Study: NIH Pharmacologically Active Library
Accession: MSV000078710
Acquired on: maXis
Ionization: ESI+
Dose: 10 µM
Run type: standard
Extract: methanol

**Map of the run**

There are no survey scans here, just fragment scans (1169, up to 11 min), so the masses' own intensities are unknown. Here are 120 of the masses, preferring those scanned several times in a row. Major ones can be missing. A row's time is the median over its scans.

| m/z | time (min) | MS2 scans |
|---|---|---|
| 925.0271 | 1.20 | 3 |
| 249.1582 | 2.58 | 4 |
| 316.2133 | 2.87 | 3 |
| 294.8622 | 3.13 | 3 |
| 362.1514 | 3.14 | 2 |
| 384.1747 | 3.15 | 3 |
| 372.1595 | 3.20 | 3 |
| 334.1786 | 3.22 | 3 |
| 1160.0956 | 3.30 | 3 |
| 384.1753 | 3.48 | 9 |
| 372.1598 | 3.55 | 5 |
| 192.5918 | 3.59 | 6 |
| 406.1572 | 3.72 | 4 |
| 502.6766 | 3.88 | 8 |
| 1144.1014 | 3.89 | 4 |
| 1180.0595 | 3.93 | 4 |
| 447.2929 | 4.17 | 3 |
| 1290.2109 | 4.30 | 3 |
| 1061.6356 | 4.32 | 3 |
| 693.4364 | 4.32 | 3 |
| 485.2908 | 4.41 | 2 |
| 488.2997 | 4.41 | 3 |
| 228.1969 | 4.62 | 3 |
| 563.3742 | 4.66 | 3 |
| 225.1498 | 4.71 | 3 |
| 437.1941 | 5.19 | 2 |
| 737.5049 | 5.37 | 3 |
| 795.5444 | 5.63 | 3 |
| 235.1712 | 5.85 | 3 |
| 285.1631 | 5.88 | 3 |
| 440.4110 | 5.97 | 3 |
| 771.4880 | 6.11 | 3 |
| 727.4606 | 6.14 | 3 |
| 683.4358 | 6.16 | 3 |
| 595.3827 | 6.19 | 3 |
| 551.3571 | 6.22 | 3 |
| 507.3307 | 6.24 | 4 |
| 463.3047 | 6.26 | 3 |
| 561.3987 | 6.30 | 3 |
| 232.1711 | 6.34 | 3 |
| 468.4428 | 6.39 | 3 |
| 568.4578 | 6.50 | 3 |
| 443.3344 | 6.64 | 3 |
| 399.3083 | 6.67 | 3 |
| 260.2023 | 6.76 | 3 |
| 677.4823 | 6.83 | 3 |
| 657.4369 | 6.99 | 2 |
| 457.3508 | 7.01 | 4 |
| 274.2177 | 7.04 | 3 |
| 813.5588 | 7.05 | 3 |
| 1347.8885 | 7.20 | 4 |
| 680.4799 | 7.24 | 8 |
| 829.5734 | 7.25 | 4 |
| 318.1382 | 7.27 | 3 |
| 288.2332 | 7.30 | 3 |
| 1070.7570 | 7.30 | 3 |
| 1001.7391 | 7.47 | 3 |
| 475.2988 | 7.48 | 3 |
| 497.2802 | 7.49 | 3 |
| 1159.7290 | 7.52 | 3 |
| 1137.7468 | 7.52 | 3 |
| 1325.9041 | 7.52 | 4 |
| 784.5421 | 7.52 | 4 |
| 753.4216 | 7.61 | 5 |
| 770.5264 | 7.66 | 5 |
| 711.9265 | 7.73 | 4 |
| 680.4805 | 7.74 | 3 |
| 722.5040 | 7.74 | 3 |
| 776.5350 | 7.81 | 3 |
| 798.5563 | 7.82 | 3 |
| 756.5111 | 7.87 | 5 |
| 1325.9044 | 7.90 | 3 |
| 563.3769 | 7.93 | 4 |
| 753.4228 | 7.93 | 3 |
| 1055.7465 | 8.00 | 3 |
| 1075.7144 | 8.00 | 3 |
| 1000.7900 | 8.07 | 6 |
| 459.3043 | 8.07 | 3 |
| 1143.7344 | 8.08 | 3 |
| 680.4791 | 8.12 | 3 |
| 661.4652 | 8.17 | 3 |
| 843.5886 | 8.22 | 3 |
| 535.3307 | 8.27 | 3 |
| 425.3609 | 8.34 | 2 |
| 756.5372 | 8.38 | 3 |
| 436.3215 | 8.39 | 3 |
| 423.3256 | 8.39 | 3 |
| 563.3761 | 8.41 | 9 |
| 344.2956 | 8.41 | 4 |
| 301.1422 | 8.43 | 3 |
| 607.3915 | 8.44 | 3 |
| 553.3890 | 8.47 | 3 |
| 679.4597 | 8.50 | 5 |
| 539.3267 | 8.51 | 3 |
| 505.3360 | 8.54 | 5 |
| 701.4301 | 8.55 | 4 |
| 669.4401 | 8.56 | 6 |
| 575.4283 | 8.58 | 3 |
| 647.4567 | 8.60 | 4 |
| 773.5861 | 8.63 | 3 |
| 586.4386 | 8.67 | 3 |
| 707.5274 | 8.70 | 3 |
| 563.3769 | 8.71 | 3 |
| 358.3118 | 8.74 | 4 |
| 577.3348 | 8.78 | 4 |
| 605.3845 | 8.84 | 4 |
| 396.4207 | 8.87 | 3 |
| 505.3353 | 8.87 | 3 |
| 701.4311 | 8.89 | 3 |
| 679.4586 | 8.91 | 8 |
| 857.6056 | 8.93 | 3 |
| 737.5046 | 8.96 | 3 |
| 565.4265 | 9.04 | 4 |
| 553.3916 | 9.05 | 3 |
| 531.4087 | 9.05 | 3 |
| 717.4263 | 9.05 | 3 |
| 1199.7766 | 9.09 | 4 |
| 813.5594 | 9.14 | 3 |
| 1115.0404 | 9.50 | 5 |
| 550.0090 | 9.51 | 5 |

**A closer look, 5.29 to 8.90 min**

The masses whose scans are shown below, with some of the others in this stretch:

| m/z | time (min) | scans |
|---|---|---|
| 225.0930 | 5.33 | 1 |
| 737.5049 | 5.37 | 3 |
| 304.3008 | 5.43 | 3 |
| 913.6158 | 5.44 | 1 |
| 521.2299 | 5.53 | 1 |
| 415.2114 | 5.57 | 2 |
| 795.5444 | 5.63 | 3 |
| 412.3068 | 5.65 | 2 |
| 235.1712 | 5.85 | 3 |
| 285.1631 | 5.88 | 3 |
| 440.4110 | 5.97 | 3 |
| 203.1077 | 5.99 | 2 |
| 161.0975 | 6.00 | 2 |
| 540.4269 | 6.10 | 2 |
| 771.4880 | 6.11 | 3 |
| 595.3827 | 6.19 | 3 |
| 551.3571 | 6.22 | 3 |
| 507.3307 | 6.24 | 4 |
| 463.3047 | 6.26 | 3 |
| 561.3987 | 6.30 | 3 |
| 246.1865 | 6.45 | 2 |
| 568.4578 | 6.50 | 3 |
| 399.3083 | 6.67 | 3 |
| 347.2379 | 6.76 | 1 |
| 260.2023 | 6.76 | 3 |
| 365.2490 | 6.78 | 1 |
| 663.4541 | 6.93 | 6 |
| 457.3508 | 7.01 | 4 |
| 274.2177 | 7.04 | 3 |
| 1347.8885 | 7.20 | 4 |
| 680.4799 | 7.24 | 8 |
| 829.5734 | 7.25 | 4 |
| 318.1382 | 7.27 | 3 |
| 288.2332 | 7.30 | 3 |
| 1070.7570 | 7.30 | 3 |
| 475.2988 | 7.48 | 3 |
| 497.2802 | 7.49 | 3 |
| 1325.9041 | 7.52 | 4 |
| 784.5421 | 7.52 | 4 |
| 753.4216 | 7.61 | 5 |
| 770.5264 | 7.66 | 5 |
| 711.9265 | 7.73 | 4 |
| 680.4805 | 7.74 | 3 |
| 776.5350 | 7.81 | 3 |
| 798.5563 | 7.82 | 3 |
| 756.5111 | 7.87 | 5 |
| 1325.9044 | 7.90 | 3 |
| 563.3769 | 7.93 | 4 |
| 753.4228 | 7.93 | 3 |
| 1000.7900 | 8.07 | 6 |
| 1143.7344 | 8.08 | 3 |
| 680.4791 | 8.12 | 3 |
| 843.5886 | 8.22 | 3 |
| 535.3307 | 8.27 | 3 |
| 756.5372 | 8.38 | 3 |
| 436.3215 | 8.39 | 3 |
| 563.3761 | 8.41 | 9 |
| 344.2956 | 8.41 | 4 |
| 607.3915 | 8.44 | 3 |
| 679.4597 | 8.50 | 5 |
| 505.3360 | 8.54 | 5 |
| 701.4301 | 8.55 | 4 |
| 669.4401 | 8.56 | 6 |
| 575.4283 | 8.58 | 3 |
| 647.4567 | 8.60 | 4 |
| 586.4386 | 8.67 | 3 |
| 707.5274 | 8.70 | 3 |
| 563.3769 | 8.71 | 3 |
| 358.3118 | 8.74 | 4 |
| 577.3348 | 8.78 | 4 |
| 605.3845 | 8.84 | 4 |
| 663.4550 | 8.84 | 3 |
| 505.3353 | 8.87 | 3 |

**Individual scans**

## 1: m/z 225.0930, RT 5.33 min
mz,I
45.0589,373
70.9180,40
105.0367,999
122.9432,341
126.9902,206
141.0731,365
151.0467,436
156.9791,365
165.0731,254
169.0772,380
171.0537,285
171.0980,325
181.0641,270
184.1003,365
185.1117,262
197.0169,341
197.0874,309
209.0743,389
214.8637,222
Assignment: Tentative composition C15H13O2+. A better scan would help confirm this. Some main peaks are unassigned, so the spectrum may be mixed.

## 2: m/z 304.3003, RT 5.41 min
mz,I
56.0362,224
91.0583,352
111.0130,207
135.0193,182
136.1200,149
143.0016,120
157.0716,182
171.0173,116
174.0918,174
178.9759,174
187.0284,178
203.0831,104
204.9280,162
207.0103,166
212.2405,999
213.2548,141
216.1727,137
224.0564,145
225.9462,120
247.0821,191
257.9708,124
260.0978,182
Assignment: Tentative composition C21H38N+. Some main peaks are unassigned, so the spectrum may be mixed.

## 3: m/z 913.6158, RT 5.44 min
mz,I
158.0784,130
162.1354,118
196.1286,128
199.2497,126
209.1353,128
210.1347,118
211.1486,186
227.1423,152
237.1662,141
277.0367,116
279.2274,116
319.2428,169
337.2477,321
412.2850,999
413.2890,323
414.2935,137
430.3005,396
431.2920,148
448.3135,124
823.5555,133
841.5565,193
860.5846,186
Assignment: Tentative composition C52H85N2O11+. Estimated probability 0.65.
Possible structures for C52H84N2O11 [M+H]+ (probability): CC(CCC(=O)NCC(=O)OC1CCC2(C)C(C1)CC(O)C1C2CC(O)C2(C)C(C(C)CCC(=O)NCC(=O)O)CCC12)C1CCC2C3C(O)CC4CC(O)CCC4(C)C3CC(O)C12C, p=0.38; CC(CCC(=O)NCC(=O)OC1CC2C(C(O)CC3CC(O)CCC32C)C2CCC(C(C)CCC(=O)C(N)C(=O)O)C12C)C1CCC2C3C(O)CC4CC(O)CCC4(C)C3CC(O)C12C, p=0.13; other, p=0.49
Annotated peaks: 209.1353 C9H21O5+; 210.1347 C8H20NO5+; 211.1486 C16H19+; 227.1423 C16H19O+; 237.1662 C11H25O5+; 279.2274 C13H31N2O4+; 319.2428 C24H31+; 823.5555 C52H75N2O6+; 841.5565 C48H77N2O10+ (loss of C4H8O); 860.5846 C49H82NO11+ (loss of C3H3N)

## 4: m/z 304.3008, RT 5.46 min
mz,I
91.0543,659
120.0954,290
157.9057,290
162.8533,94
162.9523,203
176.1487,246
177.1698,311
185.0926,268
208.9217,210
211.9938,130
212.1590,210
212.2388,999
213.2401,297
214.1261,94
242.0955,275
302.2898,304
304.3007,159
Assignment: Ion formula C21H38N+; adduct and structure open. Some main peaks are unassigned, so the spectrum may be mixed.

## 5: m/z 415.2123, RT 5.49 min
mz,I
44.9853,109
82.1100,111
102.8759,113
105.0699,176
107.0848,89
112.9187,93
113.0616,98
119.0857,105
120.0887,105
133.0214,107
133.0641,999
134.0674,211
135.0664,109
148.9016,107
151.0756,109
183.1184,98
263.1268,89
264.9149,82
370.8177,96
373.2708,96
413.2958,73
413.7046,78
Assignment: C22H32NaO6+; most likely C22H32O6 as [M+Na]+. No structure assigned. A better scan would help confirm this. Estimated probability 0.76.
Possible structures for C22H32O6 [M+Na]+ (probability): CC(=O)OCC(=CC(=O)O)CCC1C(C=O)=CC(O)C2C(C)(C)CCCC12C, p=0.24; other, p=0.76
Annotated peaks: 105.0699 C8H9+; 107.0848 C8H11+; 119.0857 C9H11+; 133.0641 C9H9O+; 151.0756 C9H11O2+; 183.1184 C14H15+

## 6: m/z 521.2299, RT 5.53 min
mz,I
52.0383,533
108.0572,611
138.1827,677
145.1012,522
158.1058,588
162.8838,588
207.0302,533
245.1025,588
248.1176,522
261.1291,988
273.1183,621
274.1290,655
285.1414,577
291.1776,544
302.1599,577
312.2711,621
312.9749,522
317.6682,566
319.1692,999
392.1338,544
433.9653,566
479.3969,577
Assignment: Tentatively Beclomethasone dipropionate, CCC(=O)OCC(=O)C1(OC(=O)CC)C(C)CC2C3CCC4=CC(=O)C=CC4(C)C3(Cl)C(O)CC21C or a related isomer (C28H37ClO7, [M+H]+). Some main peaks are unassigned, so the spectrum may be mixed.

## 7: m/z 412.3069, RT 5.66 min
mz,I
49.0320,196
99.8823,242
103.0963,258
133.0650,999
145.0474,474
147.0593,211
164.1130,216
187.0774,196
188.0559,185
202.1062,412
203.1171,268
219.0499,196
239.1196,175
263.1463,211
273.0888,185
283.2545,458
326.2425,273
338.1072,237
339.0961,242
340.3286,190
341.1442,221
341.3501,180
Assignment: Tentative composition C23H42NO5+. Some main peaks are unassigned, so the spectrum may be mixed.

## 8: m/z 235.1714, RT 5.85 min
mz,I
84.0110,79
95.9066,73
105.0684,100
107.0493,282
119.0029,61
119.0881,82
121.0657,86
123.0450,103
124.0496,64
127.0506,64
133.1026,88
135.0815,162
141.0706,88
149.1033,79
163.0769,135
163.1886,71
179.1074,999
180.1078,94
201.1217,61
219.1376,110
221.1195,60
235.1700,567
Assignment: C15H23O2+; most likely C15H22O2 as [M+H]+. No structure assigned. Estimated probability 0.81.
Annotated peaks: 105.0684 C8H9+; 107.0493 C7H7O+; 121.0657 C8H9O+; 123.0450 C7H7O2+; 133.1026 C10H13+; 135.0815 C9H11O+; 179.1074 C11H15O2+ (loss of C4H8); 219.1376 C14H19O2+ (loss of CH4); 235.1700 precursor

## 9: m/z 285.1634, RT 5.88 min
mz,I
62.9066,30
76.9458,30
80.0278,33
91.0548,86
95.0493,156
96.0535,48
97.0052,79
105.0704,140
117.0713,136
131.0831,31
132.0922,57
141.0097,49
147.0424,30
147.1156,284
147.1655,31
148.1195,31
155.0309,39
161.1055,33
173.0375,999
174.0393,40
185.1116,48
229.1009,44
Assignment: C15H26O3P+; most likely C15H25O3P as [M+H]+. No structure assigned. A better scan would help confirm this. Estimated probability 0.78.
Annotated peaks: 91.0548 C7H7+; 97.0052 CH6O3P+; 105.0704 C8H9+; 117.0713 C9H9+; 147.1156 C11H15+; 173.0375 C7H10O3P+; 229.1009 C11H18O3P+ (loss of C4H8)

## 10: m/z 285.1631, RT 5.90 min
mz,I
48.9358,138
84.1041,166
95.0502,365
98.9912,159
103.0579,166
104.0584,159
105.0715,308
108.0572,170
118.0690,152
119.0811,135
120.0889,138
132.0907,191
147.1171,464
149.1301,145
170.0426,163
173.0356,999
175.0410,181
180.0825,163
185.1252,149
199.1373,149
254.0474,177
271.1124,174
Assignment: Ion formula C15H26O3P+; adduct and structure open. A better scan would help confirm this. Some main peaks are unassigned, so the spectrum may be mixed.

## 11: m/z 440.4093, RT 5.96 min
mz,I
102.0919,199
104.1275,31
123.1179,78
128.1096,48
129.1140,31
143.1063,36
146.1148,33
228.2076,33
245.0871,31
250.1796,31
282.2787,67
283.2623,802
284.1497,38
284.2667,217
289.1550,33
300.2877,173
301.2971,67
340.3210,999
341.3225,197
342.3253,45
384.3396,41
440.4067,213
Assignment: C27H54NO3+; most likely C27H53NO3 as [M+H]+. No structure assigned. Estimated probability 0.94.
Possible structures for C27H53NO3 [M+H]+ (probability): CCCCCCCCCCCCCCCC(=O)OCCN1C(C)(C)CC(O)CC1(C)C (in silico), p=0.21; other, p=0.79
Annotated peaks: 102.0919 C5H12NO+; 123.1179 C9H15+; 282.2787 C18H36NO+; 283.2623 C18H35O2+; 300.2877 C18H38NO2+; 340.3210 C21H42NO2+; 440.4067 precursor

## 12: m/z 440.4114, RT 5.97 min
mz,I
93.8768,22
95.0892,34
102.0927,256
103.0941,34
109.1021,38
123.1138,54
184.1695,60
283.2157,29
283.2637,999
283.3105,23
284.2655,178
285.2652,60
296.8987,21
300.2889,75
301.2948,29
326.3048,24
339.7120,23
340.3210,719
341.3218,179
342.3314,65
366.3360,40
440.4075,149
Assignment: C27H54NO3+; most likely C27H53NO3 as [M+H]+. No structure assigned. Estimated probability 0.95. Likely class: Fatty Acyls.
Possible structures for C27H53NO3 [M+H]+ (probability): CCCCCCCCCCCCCCCC(=O)OCCN1C(C)(C)CC(O)CC1(C)C (in silico), p=0.21; other, p=0.79
Annotated peaks: 102.0927 C5H12NO+; 184.1695 C11H22NO+; 283.2637 C18H35O2+; 300.2889 C18H38NO2+; 340.3210 C21H42NO2+; 366.3360 C23H44NO2+ (loss of C4H10O); 440.4075 precursor

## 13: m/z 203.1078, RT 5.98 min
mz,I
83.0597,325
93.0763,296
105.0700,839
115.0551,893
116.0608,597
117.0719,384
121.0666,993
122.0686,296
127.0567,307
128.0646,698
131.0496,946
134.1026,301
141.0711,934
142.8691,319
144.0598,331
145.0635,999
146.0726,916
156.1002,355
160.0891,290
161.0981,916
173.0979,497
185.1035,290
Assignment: Tentative composition C13H15O2+.

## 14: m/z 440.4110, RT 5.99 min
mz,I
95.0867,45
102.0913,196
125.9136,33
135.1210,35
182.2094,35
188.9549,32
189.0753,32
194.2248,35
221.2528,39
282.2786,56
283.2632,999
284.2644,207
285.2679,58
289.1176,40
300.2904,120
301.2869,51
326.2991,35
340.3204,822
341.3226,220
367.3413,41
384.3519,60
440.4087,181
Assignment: C27H54NO3+; most likely C27H53NO3 as [M+H]+. No structure assigned. Estimated probability 0.93. Likely class: Fatty Acyls.
Possible structures for C27H53NO3 [M+H]+ (probability): CCCCCCCCCCCCCCCC(=O)OCCN1C(C)(C)CC(O)CC1(C)C (in silico), p=0.21; other, p=0.79
Annotated peaks: 95.0867 C7H11+; 102.0913 C5H12NO+; 282.2786 C18H36NO+; 283.2632 C18H35O2+; 300.2904 C18H38NO2+; 340.3204 C21H42NO2+; 440.4087 precursor

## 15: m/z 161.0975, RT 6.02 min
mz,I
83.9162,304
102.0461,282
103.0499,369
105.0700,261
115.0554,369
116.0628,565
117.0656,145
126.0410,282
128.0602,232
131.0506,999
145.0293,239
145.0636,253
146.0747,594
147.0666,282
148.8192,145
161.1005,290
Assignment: Tentative composition C11H13O+. Estimated probability 0.64.
Annotated peaks: 105.0700 C8H9+ (loss of C3H4O); 115.0554 C9H7+ (loss of C2H6O); 131.0506 C9H7O+ (loss of C2H6); 145.0636 C10H9O+ (loss of CH4)

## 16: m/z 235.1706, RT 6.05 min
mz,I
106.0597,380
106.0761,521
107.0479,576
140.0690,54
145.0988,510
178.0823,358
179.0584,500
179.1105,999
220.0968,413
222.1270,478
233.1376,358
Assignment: Tentative composition C15H23O2+. A better scan would help confirm this. Some main peaks are unassigned, so the spectrum may be mixed.

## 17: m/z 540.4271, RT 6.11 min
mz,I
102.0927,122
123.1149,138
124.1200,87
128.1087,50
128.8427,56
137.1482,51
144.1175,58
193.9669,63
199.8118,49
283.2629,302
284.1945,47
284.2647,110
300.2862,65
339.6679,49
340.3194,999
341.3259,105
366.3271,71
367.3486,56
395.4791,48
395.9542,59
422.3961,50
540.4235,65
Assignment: C31H58NO6+; most likely C31H57NO6 as [M+H]+. No structure assigned. Estimated probability 0.76. Likely class: Fatty Acyls.
Possible structures for C31H57NO6 [M+H]+ (probability): CCCCCCCCCCCCCCCC(=O)OCCN1C(C)(C)CC(OC(=O)CCC(=O)O)CC1(C)C (in silico), p=0.23; other, p=0.77
Annotated peaks: 102.0927 C5H12NO+; 123.1149 C9H15+; 283.2629 C18H35O2+; 300.2862 C18H38NO2+; 340.3194 C21H42NO2+; 422.3961 C27H52NO2+; 540.4235 precursor

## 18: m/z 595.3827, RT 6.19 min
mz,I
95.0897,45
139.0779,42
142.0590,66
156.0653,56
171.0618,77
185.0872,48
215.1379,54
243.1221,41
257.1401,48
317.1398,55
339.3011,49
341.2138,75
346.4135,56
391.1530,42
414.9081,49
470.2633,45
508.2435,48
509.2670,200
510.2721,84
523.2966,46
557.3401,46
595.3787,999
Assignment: Tentative composition C33H55O9+. A better scan would help confirm this.

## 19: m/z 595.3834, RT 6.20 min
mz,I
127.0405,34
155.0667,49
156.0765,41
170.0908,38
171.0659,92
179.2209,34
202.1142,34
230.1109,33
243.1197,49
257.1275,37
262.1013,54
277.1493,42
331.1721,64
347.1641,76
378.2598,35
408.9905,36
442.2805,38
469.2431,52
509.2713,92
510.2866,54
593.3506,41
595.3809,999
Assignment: Tentatively CC(C)CCC(O)C(C)C1C(OC2OC(CO)C(O)C(O)C2O)CC2C3CC=C4CC(O)CCC4(C)C3CC(=O)C21C or a related isomer (C33H54O9, [M+H]+). A better scan would help confirm this. Estimated probability 0.52.
Possible structures for C33H54O9 [M+H]+ (probability): CC(C)CCC(O)C(C)C1C(OC2OC(CO)C(O)C(O)C2O)CC2C3CC=C4CC(O)CCC4(C)C3CC(=O)C21C, p=0.32; other, p=0.68
Annotated peaks: 127.0405 C6H7O3+; 171.0659 C8H11O4+; 243.1197 C12H19O5+; 331.1721 C16H27O7+; 469.2431 C24H37O9+; 509.2713 C27H41O9+ (loss of C6H14); 595.3809 precursor

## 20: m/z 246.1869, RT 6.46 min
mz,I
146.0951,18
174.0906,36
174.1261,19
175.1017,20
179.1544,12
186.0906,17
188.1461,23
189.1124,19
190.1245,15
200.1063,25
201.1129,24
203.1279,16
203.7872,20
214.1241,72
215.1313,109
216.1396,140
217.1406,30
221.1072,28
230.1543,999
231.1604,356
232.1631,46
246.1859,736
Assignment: C16H24NO+; most likely C16H23NO as [M+H]+. No structure assigned. Estimated probability 0.93.
Possible structures for C16H23NO [M+H]+ (probability): 5,7-ditert-butyl-2-methyl-1,3-benzoxazole, Cc1nc2cc(C(C)(C)C)cc(C(C)(C)C)c2o1, p=0.33; 6,8-ditert-butyl-2H-pyrano[2,3-c]pyridine, CC(C)(C)c1cc2c(c(C(C)(C)C)n1)OCC=C2, p=0.04; other, p=0.63
Annotated peaks: 216.1396 C14H18NO+ (loss of C2H6); 230.1543 C15H20NO+ (loss of CH4); 246.1859 precursor

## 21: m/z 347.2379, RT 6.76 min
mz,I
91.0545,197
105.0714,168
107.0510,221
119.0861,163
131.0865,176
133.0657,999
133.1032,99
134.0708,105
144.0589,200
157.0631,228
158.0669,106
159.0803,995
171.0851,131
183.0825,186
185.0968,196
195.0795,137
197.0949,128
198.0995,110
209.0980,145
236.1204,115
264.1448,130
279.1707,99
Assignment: [M+H-H2O]+ of C25H32O2; best candidate, uncertain: Quinestrol, C#CC1(O)CCC2C3CCc4cc(OC5CCCC5)ccc4C3CCC21C. This ion alone may not settle the call. Estimated probability 0.58.
Annotated peaks: 91.0545 C7H7+; 105.0714 C8H9+; 119.0861 C9H11+; 131.0865 C10H11+; 133.0657 C9H9O+; 157.0631 C11H9O+; 159.0803 C11H11O+; 185.0968 C13H13O+; 195.0795 C14H11O+; 197.0949 C14H13O+; 209.0980 C15H13O+; 279.1707 C20H23O+ (loss of C5H8)

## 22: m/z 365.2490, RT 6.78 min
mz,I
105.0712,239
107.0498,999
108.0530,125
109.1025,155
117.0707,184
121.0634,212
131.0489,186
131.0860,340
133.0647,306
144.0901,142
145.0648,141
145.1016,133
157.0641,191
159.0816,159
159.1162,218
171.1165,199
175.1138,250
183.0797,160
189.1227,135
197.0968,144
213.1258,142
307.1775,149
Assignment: Comes out with scan 21, and the two masses fit one molecule, C25H32O2, as [M+H-H2O]+ there and [M+H]+ here. Quinestrol, C#CC1(O)CCC2C3CCc4cc(OC5CCCC5)ccc4C3CCC21C; C25H32O2, [M+H]+. No standard was run. Estimated probability 1.00.
Possible structures for C25H32O2 [M+H]+ (probability): Quinestrol, C#CC1(O)CCC2C3CCc4cc(OC5CCCC5)ccc4C3CCC21C, p=1.00; other, p=0.00
Annotated peaks: 105.0712 C8H9+; 107.0498 C7H7O+; 109.1025 C8H13+; 117.0707 C9H9+; 121.0634 C8H9O+; 131.0489 C9H7O+; 131.0860 C10H11+; 133.0647 C9H9O+; 145.0648 C10H9O+; 145.1016 C11H13+; 157.0641 C11H9O+; 159.0816 C11H11O+; 159.1162 C12H15+; 171.1165 C13H15+; 183.0797 C13H11O+; 197.0968 C14H13O+; 213.1258 C15H17O+

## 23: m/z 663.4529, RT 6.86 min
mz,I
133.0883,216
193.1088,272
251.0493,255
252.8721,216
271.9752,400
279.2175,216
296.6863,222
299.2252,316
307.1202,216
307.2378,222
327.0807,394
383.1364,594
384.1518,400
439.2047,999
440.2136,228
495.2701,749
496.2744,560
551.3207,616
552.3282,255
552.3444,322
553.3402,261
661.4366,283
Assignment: Ion formula C42H64O4P+; adduct and structure open. Estimated probability 0.93.
Possible structures for C42H63O4P [M+H]+ (probability): Tris(2,4-di-tert-butylphenyl)phosphate, CC(C)(C)c1ccc(OP(=O)(Oc2ccc(C(C)(C)C)cc2C(C)(C)C)Oc2ccc(C(C)(C)C)cc2C(C)(C)C)c(C(C)(C)C)c1, p=0.43; tris(2,6-ditert-butylphenyl) phosphate, CC(C)(C)c1cccc(C(C)(C)C)c1OP(=O)(Oc1c(C(C)(C)C)cccc1C(C)(C)C)Oc1c(C(C)(C)C)cccc1C(C)(C)C, p=0.04; tris(2,5-ditert-butylphenyl) phosphate, CC(C)(C)c1ccc(C(C)(C)C)c(OP(=O)(Oc2cc(C(C)(C)C)ccc2C(C)(C)C)Oc2cc(C(C)(C)C)ccc2C(C)(C)C)c1, p=0.03; other, p=0.50
Annotated peaks: 383.1364 C22H24O4P+; 439.2047 C26H32O4P+; 495.2701 C30H40O4P+; 551.3207 C34H48O4P+; 553.3402 C34H50O4P+

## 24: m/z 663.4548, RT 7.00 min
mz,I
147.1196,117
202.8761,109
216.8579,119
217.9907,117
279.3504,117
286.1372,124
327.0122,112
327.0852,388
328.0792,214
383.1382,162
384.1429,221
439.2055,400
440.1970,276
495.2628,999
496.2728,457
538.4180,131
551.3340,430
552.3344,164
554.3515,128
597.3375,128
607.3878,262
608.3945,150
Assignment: Ion formula C42H64O4P+; adduct and structure open. Estimated probability 0.98.
Possible structures for C42H63O4P [M+H]+ (probability): Tris(2,4-di-tert-butylphenyl)phosphate, CC(C)(C)c1ccc(OP(=O)(Oc2ccc(C(C)(C)C)cc2C(C)(C)C)Oc2ccc(C(C)(C)C)cc2C(C)(C)C)c(C(C)(C)C)c1, p=0.21; tris(2,6-ditert-butylphenyl) phosphate, CC(C)(C)c1cccc(C(C)(C)C)c1OP(=O)(Oc1c(C(C)(C)C)cccc1C(C)(C)C)Oc1c(C(C)(C)C)cccc1C(C)(C)C, p=0.05; tris(2,5-ditert-butylphenyl) phosphate, CC(C)(C)c1ccc(C(C)(C)C)c(OP(=O)(Oc2cc(C(C)(C)C)ccc2C(C)(C)C)Oc2cc(C(C)(C)C)ccc2C(C)(C)C)c1, p=0.04; other, p=0.70
Annotated peaks: 383.1382 C22H24O4P+; 439.2055 C26H32O4P+; 495.2628 C30H40O4P+; 607.3878 C38H56O4P+ (loss of C4H8)

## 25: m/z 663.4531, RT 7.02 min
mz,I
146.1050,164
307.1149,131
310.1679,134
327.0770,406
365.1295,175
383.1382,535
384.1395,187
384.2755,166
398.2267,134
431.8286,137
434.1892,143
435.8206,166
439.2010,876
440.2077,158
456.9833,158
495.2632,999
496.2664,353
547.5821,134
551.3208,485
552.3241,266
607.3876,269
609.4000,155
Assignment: Ion formula C42H64O4P+; adduct and structure open. Estimated probability 0.98.
Possible structures for C42H63O4P [M+H]+ (probability): Tris(2,4-di-tert-butylphenyl)phosphate, CC(C)(C)c1ccc(OP(=O)(Oc2ccc(C(C)(C)C)cc2C(C)(C)C)Oc2ccc(C(C)(C)C)cc2C(C)(C)C)c(C(C)(C)C)c1, p=0.21; other, p=0.79
Annotated peaks: 365.1295 C22H22O3P+; 383.1382 C22H24O4P+; 439.2010 C26H32O4P+; 495.2632 C30H40O4P+; 551.3208 C34H48O4P+; 607.3876 C38H56O4P+ (loss of C4H8); 609.4000 C38H58O4P+ (loss of C4H6)

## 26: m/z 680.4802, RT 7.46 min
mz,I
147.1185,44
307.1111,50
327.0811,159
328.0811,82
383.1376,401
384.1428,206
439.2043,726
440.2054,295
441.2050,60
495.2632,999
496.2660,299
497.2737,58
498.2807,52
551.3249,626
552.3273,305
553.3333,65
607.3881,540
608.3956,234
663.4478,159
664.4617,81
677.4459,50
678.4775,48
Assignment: Ion formula C42H67NO4P+; adduct and structure open. Estimated probability 0.94. Likely class: Organic phosphoric acids and derivatives.
Annotated peaks: 383.1376 C22H24O4P+; 439.2043 C26H32O4P+; 495.2632 C30H40O4P+; 498.2807 C29H41NO4P+; 551.3249 C34H48O4P+; 607.3881 C38H56O4P+ (loss of C4H11N); 663.4478 C42H64O4P+ (loss of NH3)

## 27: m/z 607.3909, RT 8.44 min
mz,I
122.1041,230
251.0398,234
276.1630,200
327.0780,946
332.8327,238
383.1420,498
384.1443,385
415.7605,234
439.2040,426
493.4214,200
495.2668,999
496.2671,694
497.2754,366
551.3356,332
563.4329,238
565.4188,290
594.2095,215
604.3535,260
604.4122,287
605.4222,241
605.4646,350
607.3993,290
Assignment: Tentative composition C38H56O4P+.

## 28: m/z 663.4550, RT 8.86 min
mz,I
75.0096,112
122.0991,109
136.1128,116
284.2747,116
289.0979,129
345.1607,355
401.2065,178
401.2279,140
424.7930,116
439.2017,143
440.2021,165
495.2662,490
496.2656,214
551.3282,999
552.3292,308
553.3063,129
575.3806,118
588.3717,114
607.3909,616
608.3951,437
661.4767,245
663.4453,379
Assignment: Ion formula C42H64O4P+; adduct and structure open. Estimated probability 0.99.
Possible structures for C42H63O4P [M+H]+ (probability): Tris(2,4-di-tert-butylphenyl)phosphate, CC(C)(C)c1ccc(OP(=O)(Oc2ccc(C(C)(C)C)cc2C(C)(C)C)Oc2ccc(C(C)(C)C)cc2C(C)(C)C)c(C(C)(C)C)c1, p=0.43; tris(2,6-ditert-butylphenyl) phosphate, CC(C)(C)c1cccc(C(C)(C)C)c1OP(=O)(Oc1c(C(C)(C)C)cccc1C(C)(C)C)Oc1c(C(C)(C)C)cccc1C(C)(C)C, p=0.09; tris(2,5-ditert-butylphenyl) phosphate, CC(C)(C)c1ccc(C(C)(C)C)c(OP(=O)(Oc2cc(C(C)(C)C)ccc2C(C)(C)C)Oc2cc(C(C)(C)C)ccc2C(C)(C)C)c1, p=0.05; CC(C)(C)c1cc(OP(=O)(Oc2ccc(C(C)(C)C)cc2C(C)(C)C)Oc2ccc(C(C)(C)C)cc2C(C)(C)C)cc(C(C)(C)C)c1, p=0.03; other, p=0.40
Annotated peaks: 439.2017 C26H32O4P+; 495.2662 C30H40O4P+; 551.3282 C34H48O4P+; 607.3909 C38H56O4P+ (loss of C4H8); 663.4453 precursor

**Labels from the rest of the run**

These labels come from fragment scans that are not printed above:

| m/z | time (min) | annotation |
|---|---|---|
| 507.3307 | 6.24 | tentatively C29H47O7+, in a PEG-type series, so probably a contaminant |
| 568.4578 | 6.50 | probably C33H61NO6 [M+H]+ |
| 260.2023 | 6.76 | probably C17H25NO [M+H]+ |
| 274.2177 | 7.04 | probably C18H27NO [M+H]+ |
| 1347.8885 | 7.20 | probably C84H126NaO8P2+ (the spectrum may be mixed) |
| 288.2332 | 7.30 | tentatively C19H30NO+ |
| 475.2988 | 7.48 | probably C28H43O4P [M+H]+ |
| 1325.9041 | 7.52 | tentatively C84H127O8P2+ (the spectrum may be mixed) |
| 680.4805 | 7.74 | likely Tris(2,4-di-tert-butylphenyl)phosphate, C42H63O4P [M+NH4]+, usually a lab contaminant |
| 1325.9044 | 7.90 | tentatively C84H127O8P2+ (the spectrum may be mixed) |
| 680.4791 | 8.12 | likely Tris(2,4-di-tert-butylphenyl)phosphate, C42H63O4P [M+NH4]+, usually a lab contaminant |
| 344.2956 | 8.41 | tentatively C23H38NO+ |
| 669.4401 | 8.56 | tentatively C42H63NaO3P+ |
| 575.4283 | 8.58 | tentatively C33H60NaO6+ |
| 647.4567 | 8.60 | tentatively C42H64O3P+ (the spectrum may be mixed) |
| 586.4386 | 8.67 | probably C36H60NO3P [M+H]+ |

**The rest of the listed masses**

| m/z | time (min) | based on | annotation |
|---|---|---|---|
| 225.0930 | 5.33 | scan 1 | tentatively C15H13O2+ (the spectrum may be mixed) |
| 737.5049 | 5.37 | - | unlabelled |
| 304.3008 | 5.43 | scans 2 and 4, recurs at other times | tentatively C21H38N+ (the spectrum may be mixed) (perhaps background, or a peak's tail) |
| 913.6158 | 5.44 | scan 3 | tentatively C52H85N2O11+ |
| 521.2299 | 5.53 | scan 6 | tentatively Beclomethasone dipropionate or an isomer, C28H37ClO7 [M+H]+ (the spectrum may be mixed) |
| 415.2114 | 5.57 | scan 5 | probably C22H32O6 [M+Na]+ |
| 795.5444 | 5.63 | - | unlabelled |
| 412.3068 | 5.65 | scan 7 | tentatively C23H42NO5+ (the spectrum may be mixed) |
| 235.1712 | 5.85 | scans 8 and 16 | probably C15H22O2 [M+H]+ |
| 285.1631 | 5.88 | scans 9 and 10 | probably C15H25O3P [M+H]+ |
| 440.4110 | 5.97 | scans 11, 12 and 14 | probably C27H53NO3 [M+H]+ |
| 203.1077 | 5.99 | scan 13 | tentatively C13H15O2+ |
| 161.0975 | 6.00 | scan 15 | tentatively C11H13O+ |
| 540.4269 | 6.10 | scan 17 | probably C31H57NO6 [M+H]+ |
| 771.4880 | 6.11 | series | likely an ethoxylated polymer, one of a series 44.026 Da apart in neutral mass |
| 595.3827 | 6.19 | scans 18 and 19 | tentatively CC(C)CCC(O)C(C)C1C(OC2OC(CO)C(O)C(O)C2O)CC2C3CC=C4CC(O)CCC4(C)C3CC(=O)C21C or an isomer, C33H54O9 [M+H]+, though it lies in a PEG-type series |
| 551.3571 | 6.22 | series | likely an ethoxylated polymer, one of a series 44.026 Da apart in neutral mass |
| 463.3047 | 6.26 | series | likely an ethoxylated polymer, one of a series 44.026 Da apart in neutral mass |
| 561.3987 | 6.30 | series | likely an ethoxylated polymer, one of a series 44.026 Da apart in neutral mass |
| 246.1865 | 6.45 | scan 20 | probably C16H23NO [M+H]+ |
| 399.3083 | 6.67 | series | likely an ethoxylated polymer, one of a series 44.026 Da apart in neutral mass |
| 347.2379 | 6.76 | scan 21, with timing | probably [M+H-H2O]+ of the molecule that gives 365.2490 (Quinestrol) |
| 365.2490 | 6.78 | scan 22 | Quinestrol, C25H32O2 [M+H]+ |
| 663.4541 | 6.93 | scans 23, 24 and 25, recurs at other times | C42H64O4P+ (perhaps background, or a peak's tail) |
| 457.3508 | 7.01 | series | likely an ethoxylated polymer, one of a series 44.026 Da apart in neutral mass |
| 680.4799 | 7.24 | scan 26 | C42H67NO4P+ |
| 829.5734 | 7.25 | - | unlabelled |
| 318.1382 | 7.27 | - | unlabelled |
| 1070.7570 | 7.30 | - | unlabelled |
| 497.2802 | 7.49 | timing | probably [M+Na]+ of the molecule that gives 475.2988 (C28H43O4P) |
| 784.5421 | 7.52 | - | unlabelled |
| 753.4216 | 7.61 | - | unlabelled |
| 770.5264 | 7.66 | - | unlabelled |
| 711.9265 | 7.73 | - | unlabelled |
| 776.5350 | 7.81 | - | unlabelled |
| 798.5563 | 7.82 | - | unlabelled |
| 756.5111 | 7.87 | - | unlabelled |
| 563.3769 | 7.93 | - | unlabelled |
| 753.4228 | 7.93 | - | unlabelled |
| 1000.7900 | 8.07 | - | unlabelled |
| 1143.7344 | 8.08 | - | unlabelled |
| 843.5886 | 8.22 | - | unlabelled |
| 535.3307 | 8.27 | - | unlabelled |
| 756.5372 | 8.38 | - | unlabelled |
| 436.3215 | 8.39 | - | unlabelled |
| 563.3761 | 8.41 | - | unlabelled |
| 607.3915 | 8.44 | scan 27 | tentatively C38H56O4P+ |
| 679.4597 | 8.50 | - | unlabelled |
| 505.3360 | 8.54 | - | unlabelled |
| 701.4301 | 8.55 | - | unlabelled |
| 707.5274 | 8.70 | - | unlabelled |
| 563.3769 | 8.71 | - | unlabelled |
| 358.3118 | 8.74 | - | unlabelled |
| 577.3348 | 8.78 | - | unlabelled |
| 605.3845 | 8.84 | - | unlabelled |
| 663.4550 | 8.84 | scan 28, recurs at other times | C42H64O4P+ (perhaps background, or a peak's tail) |
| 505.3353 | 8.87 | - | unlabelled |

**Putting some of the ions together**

- At 6.78 min, 2 masses probably come from one molecule, Quinestrol (C25H32O2): 365.2490 [M+H]+ and 347.2379 [M+H-H2O]+.
- At 7.48 min, 2 masses probably come from one molecule, C28H43O4P: 475.2988 [M+H]+ and 497.2802 [M+Na]+.